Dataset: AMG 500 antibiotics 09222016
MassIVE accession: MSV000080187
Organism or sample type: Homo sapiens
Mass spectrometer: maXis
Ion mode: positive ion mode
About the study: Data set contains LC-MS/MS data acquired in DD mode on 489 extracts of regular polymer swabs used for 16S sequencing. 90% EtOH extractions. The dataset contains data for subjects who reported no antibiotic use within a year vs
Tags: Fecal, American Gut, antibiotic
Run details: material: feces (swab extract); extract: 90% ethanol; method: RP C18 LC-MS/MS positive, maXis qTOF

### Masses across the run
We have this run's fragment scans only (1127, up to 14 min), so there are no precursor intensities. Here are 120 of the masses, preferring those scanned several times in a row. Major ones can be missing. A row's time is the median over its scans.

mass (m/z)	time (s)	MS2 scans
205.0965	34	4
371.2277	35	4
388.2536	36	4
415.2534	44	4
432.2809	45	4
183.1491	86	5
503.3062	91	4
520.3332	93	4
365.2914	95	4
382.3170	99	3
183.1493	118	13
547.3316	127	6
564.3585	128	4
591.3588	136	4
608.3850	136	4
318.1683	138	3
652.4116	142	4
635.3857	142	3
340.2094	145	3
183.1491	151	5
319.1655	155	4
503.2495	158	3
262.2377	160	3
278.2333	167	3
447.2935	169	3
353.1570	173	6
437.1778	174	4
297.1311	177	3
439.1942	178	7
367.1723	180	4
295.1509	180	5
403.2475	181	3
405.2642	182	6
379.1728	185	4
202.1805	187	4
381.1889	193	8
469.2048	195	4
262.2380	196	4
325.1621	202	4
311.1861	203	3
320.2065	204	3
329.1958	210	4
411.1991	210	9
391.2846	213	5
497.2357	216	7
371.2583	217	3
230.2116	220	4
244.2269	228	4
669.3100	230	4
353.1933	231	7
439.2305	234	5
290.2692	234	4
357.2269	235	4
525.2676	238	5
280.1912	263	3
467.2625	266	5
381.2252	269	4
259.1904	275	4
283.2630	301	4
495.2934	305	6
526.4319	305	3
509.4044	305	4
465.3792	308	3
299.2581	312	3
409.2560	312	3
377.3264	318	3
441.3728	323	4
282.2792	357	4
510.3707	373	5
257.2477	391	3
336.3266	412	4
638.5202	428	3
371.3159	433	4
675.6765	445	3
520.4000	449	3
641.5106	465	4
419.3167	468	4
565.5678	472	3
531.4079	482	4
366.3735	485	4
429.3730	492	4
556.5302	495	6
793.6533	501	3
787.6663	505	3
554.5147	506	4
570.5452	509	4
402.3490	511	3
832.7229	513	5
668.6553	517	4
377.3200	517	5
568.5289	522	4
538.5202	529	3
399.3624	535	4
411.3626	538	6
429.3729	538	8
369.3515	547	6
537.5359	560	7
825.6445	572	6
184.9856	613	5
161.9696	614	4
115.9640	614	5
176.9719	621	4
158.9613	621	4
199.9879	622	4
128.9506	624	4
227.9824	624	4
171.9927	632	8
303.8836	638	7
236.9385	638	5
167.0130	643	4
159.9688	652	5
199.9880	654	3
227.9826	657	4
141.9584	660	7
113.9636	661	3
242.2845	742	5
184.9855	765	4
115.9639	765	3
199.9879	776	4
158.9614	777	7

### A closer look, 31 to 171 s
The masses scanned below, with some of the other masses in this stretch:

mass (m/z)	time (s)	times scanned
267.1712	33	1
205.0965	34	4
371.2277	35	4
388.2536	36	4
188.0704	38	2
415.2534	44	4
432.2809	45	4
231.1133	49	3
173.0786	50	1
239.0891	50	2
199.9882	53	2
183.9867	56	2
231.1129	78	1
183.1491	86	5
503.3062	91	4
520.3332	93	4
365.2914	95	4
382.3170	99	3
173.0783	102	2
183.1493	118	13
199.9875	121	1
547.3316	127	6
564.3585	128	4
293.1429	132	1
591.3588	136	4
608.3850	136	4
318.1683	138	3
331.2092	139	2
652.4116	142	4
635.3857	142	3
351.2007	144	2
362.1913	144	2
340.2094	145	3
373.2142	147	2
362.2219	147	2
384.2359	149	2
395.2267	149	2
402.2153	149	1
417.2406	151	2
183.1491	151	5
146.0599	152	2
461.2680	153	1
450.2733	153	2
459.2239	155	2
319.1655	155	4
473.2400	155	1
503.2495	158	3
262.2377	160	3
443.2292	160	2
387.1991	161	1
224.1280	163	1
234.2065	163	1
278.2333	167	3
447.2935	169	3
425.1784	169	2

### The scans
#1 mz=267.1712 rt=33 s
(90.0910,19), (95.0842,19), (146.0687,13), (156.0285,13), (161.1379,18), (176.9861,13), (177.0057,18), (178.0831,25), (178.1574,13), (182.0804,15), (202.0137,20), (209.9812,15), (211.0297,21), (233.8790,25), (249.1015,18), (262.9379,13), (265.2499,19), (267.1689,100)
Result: Tentative composition C14H23N2O3+. This scan alone may not settle the call.

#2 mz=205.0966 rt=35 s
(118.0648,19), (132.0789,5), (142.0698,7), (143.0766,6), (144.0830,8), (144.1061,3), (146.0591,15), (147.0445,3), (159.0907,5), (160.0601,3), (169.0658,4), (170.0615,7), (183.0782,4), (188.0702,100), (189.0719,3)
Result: [M+H]+ of C11H12N2O2, probably Tryptophan, NC(Cc1c[nH]c2ccccc12)C(=O)O. Likely class: Indoles and derivatives.
Peak assignments: 188.0702 C11H10NO2+ (NH3 lost); 159.0907 C10H11N2+ tryptophan immonium; 146.0591 C9H8NO+ (C2H5NO lost); 118.0648 C8H8N+ from *c1c[nH]c2ccccc12
Possible structures for C11H12N2O2 [M+H]+ (probability): Tryptophan, NC(Cc1c[nH]c2ccccc12)C(=O)O, p=0.89; none of these, p=0.11

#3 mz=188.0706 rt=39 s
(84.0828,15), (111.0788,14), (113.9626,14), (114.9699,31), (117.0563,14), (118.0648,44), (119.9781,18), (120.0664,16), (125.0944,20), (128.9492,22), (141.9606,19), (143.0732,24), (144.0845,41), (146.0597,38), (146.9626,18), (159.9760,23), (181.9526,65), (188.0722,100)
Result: Comes out with scan 2, and the two masses fit one molecule, C11H12N2O2, as [M+H]+ there and [M+H-NH3]+ here. Without that clue: Mass differences fit C2H2O to 146.0597. By mass alone: 118.0648 C8H8N+. No formula scored well. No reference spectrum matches.

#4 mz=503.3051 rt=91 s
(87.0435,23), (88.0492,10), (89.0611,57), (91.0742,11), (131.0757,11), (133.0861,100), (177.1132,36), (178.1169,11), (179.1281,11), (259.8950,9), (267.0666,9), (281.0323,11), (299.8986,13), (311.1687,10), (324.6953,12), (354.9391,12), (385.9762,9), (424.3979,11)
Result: [M+H]+ of C22H46O12, probably undecaethylene glycol, OCCOCCOCCOCCOCCOCCOCCOCCOCCOCCOCCO.

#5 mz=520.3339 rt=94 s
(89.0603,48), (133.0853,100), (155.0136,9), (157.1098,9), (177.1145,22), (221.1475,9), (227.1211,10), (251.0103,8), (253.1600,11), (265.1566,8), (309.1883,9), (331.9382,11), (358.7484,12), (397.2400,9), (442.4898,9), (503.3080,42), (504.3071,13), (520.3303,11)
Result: Comes out with scan 4, and the two masses fit one molecule, C22H46O12, as [M+H]+ there and [M+NH4]+ here. So this ion is probably C22H50NO12+.
Peak assignments: 520.3303 C22H50NO12+ (precursor); 503.3080 C22H47O12+ (NH3 lost); 177.1145 C11H15NO+•; 133.0853 C6H13O3+; 89.0603 C4H9O2+

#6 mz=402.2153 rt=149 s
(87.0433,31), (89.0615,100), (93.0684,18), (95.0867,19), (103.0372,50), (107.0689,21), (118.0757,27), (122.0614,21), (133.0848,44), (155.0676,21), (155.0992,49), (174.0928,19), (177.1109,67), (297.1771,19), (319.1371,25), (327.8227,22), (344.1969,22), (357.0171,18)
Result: By mass alone: 87.0433 C4H7O2+. No formula scored well. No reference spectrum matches.

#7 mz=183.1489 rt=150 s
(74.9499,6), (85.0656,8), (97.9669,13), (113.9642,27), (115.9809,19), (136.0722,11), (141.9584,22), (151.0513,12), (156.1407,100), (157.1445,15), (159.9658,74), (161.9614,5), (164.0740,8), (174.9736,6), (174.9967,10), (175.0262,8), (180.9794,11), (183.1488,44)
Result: Composition C10H19N2O+; not identified further. This scan alone may not settle the call. Much of the strong signal is not assigned to this ion.

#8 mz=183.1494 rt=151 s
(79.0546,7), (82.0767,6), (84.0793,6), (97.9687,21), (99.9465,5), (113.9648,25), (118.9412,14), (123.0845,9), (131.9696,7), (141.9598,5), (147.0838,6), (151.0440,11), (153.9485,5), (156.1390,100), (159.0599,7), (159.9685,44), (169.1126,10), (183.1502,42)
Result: C10H19N2O+; most likely C10H18N2O as [M+H]+. No structure assigned.

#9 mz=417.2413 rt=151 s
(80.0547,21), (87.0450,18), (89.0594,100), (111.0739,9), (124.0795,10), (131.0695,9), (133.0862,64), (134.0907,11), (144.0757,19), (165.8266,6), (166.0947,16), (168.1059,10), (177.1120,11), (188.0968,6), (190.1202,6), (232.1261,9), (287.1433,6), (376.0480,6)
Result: By mass alone: 144.0757 C5H10N3O2+, 133.0862 C6H13O3+, 89.0594 C4H9O2+. Possible markers: 133.0862 (polyethylene glycol unit), 89.0594 (polyethylene glycol unit). No formula scored well. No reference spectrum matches.

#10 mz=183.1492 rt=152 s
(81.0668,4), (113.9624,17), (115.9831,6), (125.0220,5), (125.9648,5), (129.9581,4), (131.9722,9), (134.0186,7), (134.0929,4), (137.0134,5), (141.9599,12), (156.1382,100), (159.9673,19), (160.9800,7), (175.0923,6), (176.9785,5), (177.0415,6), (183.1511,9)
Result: C10H19N2O+; most likely C10H18N2O as [M+H]+. No structure assigned.
Peak assignments: 183.1511 C10H19N2O+ (precursor); 156.1382 C9H18NO+ (HCN lost)

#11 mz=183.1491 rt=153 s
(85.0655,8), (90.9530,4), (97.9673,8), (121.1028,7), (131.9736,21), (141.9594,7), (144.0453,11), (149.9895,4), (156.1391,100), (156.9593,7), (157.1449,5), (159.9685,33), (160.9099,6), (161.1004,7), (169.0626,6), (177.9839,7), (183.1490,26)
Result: C10H19N2O+; most likely C10H18N2O as [M+H]+. No structure assigned. This scan alone may not settle the call.
Peak assignments: 183.1490 C10H19N2O+ (precursor); 156.1391 C9H18NO+ (HCN lost); 85.0655 C5H9O+ (C5H10N2 lost)

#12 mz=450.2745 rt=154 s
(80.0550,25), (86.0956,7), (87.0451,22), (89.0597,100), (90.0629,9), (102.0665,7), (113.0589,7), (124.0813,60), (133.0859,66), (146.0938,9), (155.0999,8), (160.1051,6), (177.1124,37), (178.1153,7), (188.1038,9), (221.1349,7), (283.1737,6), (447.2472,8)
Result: By mass alone: 133.0859 C6H13O3+, 89.0597 C4H9O2+, 86.0956 C5H12N+. Possible markers: 133.0859 (polyethylene glycol unit), 89.0597 (polyethylene glycol unit). No formula scored well. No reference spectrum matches.

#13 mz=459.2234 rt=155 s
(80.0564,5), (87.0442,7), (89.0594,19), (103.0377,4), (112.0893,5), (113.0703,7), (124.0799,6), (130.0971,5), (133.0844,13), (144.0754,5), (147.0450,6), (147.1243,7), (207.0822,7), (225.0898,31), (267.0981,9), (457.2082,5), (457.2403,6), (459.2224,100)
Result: By mass alone: 147.1243 C5H15N4O+, 130.0971 C5H12N3O+, 113.0703 C5H9N2O+, 89.0594 C4H9O2+, 87.0442 C4H7O2+. Possible markers: 89.0594 (polyethylene glycol unit). No formula scored well. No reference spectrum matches.

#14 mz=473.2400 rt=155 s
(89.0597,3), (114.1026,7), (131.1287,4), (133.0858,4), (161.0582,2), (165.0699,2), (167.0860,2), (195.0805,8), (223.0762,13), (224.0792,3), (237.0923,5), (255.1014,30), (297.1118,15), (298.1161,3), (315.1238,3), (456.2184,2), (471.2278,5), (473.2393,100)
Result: By mass alone: 133.0858 C6H13O3+, 131.1287 C5H15N4+, 89.0597 C4H9O2+. No formula scored well. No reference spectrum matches.

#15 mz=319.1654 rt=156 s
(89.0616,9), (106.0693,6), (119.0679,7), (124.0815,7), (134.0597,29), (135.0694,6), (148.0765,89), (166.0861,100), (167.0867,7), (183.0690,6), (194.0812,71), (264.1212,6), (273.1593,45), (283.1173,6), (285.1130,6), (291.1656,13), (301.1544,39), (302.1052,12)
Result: C17H23N2O4+; most likely C17H22N2O4 as [M+H]+. No structure assigned. This scan alone may not settle the call.
Peak assignments: 301.1544 C17H21N2O3+ (H2O lost); 273.1593 C16H21N2O2+ (CH2O2 lost); 194.0812 C10H12NO3+ (C7H11NO lost); 166.0861 C9H12NO2+ (C8H11NO2 lost); 134.0597 C8H8NO+ (C9H15NO3 lost)
Possible structures for C17H22N2O4 [M+H]+ (probability): CCc1c(Cc2[nH]c(C(=O)O)c(C)c2CC)[nH]c(C(=O)O)c1C, p=0.19; CCc1c(Cc2[nH]c(C(=O)O)c(CC)c2C)[nH]c(C(=O)O)c1C, p=0.04; none of these, p=0.77

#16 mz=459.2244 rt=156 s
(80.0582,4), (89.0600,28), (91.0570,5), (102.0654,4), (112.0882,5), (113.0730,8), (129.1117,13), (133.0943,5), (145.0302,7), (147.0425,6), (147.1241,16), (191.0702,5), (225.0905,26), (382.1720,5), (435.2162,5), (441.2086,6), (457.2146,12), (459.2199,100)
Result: By mass alone: 147.1241 C5H15N4O+, 102.0654 C3H8N3O+, 89.0600 C4H9O2+. Possible markers: 89.0600 (polyethylene glycol unit). No formula scored well. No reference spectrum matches.

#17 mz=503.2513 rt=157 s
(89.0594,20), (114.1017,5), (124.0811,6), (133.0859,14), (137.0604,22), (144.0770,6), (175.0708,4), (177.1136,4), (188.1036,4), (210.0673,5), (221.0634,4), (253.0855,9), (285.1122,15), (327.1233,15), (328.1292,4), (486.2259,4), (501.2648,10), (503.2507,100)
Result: Mass differences fit NH3 to 486.2259. By mass alone: 137.0604 C8H9O2+, 133.0859 C6H13O3+, 114.1017 C5H12N3+, 89.0594 C4H9O2+. Possible markers: 133.0859 (polyethylene glycol unit), 89.0594 (polyethylene glycol unit). Formula candidates: C25H35N4O7+, score 0.18; C22H39N4O7S+, score 0.10. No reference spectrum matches.

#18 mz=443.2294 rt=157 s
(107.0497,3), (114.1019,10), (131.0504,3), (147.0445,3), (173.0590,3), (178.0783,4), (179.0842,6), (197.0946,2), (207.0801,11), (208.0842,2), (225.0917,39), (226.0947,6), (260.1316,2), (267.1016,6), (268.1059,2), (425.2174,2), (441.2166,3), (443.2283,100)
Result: C23H31N4O5+; most likely C23H30N4O5 as [M+H]+. No structure assigned. This scan alone may not settle the call.
Peak assignments: 443.2283 C23H31N4O5+ (precursor); 425.2174 C23H29N4O4+ (H2O lost); 267.1016 C17H15O3+ (C6H16N4O2 lost); 225.0917 C15H13O2+; 207.0801 C15H11O+; 178.0783 C14H10+•; 173.0590 C11H9O2+; 147.0445 C9H7O2+; 114.1019 C5H12N3+; 107.0497 C7H7O+

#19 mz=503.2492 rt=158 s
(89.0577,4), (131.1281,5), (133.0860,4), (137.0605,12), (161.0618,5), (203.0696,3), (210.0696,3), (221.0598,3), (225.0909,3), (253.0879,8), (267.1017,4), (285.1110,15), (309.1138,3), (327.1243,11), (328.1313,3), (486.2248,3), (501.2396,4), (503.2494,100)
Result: By mass alone: 133.0860 C6H13O3+, 131.1281 C5H15N4+. Possible markers: 133.0860 (polyethylene glycol unit). No formula scored well. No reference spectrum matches.

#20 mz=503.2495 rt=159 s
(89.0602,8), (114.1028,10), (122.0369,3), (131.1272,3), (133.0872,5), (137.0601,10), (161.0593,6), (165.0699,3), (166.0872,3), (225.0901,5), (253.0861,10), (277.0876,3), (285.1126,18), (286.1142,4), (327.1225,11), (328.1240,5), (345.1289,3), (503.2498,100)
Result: By mass alone: 137.0601 C8H9O2+, 89.0602 C4H9O2+. Possible markers: 89.0602 (polyethylene glycol unit). No formula scored well. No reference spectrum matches.

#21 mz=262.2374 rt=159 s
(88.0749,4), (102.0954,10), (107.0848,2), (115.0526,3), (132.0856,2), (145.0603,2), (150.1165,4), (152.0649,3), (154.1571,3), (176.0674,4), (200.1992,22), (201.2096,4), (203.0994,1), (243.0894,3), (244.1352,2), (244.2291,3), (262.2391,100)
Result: Composition C14H32NO3+; not identified further. This scan alone may not settle the call.

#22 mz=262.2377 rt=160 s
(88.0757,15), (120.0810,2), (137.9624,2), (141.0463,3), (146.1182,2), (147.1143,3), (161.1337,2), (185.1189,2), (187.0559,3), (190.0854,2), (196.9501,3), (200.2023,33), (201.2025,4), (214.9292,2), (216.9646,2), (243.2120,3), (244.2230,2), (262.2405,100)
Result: By mass alone: 146.1182 C7H16NO2+, 88.0757 C4H10NO+. No formula scored well. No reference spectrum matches.

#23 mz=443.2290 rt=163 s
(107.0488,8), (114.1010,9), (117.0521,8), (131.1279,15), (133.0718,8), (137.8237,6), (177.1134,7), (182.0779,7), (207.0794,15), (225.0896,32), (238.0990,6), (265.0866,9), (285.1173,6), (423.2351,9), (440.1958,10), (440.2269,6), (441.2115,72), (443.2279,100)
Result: Tentative composition C23H31N4O5+. This scan alone may not settle the call.

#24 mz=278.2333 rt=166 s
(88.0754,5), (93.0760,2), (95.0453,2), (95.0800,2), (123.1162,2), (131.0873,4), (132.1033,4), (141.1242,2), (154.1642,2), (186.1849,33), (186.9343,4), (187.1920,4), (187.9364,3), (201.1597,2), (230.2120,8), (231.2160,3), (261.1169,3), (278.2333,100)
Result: Composition C14H32NO4+; not identified further. This scan alone may not settle the call.
Peak assignments: 278.2333 C14H32NO4+ (precursor); 230.2120 C13H28NO2+ (CH4O2 lost); 186.1849 C11H24NO+ (C3H8O3 lost); 123.1162 C9H15+; 88.0754 C4H10NO+ (C10H22O3 lost)
Possible structures for C14H31NO4 [M+H]+ (probability): 3-[2,3-dihydroxypropyl(octyl)amino]propane-1,2-diol, CCCCCCCCN(CC(O)CO)CC(O)CO, p=0.18; CCCCCCCC[N+]([O-])(CCO)CCOCCO (in silico), p=0.12; none of these, p=0.70

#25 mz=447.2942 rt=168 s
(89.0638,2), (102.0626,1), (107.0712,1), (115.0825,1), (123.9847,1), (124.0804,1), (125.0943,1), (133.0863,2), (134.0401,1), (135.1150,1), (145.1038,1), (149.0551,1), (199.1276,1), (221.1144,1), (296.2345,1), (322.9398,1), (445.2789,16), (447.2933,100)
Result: Tentative composition C21H44NaO8+. Another ion of the same compound would help confirm this.

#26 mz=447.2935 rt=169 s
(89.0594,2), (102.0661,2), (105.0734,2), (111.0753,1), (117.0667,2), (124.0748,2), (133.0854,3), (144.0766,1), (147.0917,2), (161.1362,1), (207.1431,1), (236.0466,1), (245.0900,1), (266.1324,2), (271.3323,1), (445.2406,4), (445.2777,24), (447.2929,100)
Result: Tentative composition C21H44NaO8+. Another ion of the same compound would help confirm this.

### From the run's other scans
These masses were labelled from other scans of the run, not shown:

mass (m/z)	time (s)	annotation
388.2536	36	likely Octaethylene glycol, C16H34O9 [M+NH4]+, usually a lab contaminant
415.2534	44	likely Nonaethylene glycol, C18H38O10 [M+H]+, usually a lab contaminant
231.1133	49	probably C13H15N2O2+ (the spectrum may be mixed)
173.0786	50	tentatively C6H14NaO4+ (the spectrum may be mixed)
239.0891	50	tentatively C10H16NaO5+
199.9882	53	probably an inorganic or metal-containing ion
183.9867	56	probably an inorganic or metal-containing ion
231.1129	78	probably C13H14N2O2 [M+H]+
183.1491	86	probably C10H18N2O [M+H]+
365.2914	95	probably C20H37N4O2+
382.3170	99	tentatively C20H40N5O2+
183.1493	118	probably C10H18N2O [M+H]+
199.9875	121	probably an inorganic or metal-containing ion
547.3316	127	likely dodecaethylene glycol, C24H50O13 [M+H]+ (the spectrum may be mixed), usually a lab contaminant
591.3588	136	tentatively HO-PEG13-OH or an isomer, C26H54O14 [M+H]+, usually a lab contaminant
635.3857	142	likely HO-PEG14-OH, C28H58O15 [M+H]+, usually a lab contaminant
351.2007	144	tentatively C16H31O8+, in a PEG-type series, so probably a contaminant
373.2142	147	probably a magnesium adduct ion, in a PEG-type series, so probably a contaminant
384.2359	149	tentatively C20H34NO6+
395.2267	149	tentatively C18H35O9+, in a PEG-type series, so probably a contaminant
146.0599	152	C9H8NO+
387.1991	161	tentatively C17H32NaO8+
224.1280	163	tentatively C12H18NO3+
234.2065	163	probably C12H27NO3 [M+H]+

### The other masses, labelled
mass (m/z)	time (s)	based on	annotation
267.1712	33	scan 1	tentatively C14H23N2O3+
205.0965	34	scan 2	likely Tryptophan, C11H12N2O2 [M+H]+
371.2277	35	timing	probably [M+H]+ of the molecule that gives 388.2536 (likely Octaethylene glycol), usually a lab contaminant
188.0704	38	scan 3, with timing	probably [M+H-NH3]+ of the molecule that gives 205.0965 (likely Tryptophan)
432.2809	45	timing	probably [M+NH4]+ of the molecule that gives 415.2534 (likely Nonaethylene glycol), usually a lab contaminant
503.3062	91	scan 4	likely undecaethylene glycol, C22H46O12 [M+H]+, usually a lab contaminant
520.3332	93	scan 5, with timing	probably [M+NH4]+ of the molecule that gives 503.3062 (likely undecaethylene glycol), usually a lab contaminant
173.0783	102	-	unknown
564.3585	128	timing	probably [M+NH4]+ of the molecule that gives 547.3316 (likely dodecaethylene glycol), usually a lab contaminant
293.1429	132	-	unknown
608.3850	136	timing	probably [M+NH4]+ of the molecule that gives 591.3588 (tentatively HO-PEG13-OH or an isomer), usually a lab contaminant
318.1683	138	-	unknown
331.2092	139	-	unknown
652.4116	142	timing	probably [M+NH4]+ of the molecule that gives 635.3857 (likely HO-PEG14-OH), usually a lab contaminant
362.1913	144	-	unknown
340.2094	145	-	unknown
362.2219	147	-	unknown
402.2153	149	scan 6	unknown
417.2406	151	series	likely an ethoxylated polymer, one of a series 44.026 Da apart in neutral mass
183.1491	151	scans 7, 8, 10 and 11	probably C10H18N2O [M+H]+
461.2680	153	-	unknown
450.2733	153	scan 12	unknown
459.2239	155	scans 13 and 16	unknown
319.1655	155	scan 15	probably C17H22N2O4 [M+H]+
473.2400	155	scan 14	unknown
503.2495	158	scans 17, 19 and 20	unknown
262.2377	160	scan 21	probably C14H32NO3+
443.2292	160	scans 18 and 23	probably C23H30N4O5 [M+H]+
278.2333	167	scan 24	probably C14H32NO4+
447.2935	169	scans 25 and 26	tentatively C21H44NaO8+
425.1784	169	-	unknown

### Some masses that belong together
- At 34 s, 2 masses probably come from one molecule, likely Tryptophan (C11H12N2O2): 205.0965 [M+H]+ and 188.0704 [M+H-NH3]+.
- At 36 s, 2 masses probably come from one molecule, likely Octaethylene glycol (C16H34O9), usually a lab contaminant: 388.2536 [M+NH4]+ and 371.2277 [M+H]+.
- At 44 s, 2 masses probably come from one molecule, likely Nonaethylene glycol (C18H38O10), usually a lab contaminant: 415.2534 [M+H]+ and 432.2809 [M+NH4]+.
- At 91 s, 2 masses probably come from one molecule, likely undecaethylene glycol (C22H46O12), usually a lab contaminant: 503.3062 [M+H]+ and 520.3332 [M+NH4]+.
- At 127 s, 2 masses probably come from one molecule, likely dodecaethylene glycol (C24H50O13), usually a lab contaminant: 547.3316 [M+H]+ and 564.3585 [M+NH4]+.
- At 136 s, 2 masses probably come from one molecule, tentatively HO-PEG13-OH or an isomer (C26H54O14), usually a lab contaminant: 591.3588 [M+H]+ and 608.3850 [M+NH4]+.
- At 142 s, 2 masses probably come from one molecule, likely HO-PEG14-OH (C28H58O15), usually a lab contaminant: 635.3857 [M+H]+ and 652.4116 [M+NH4]+.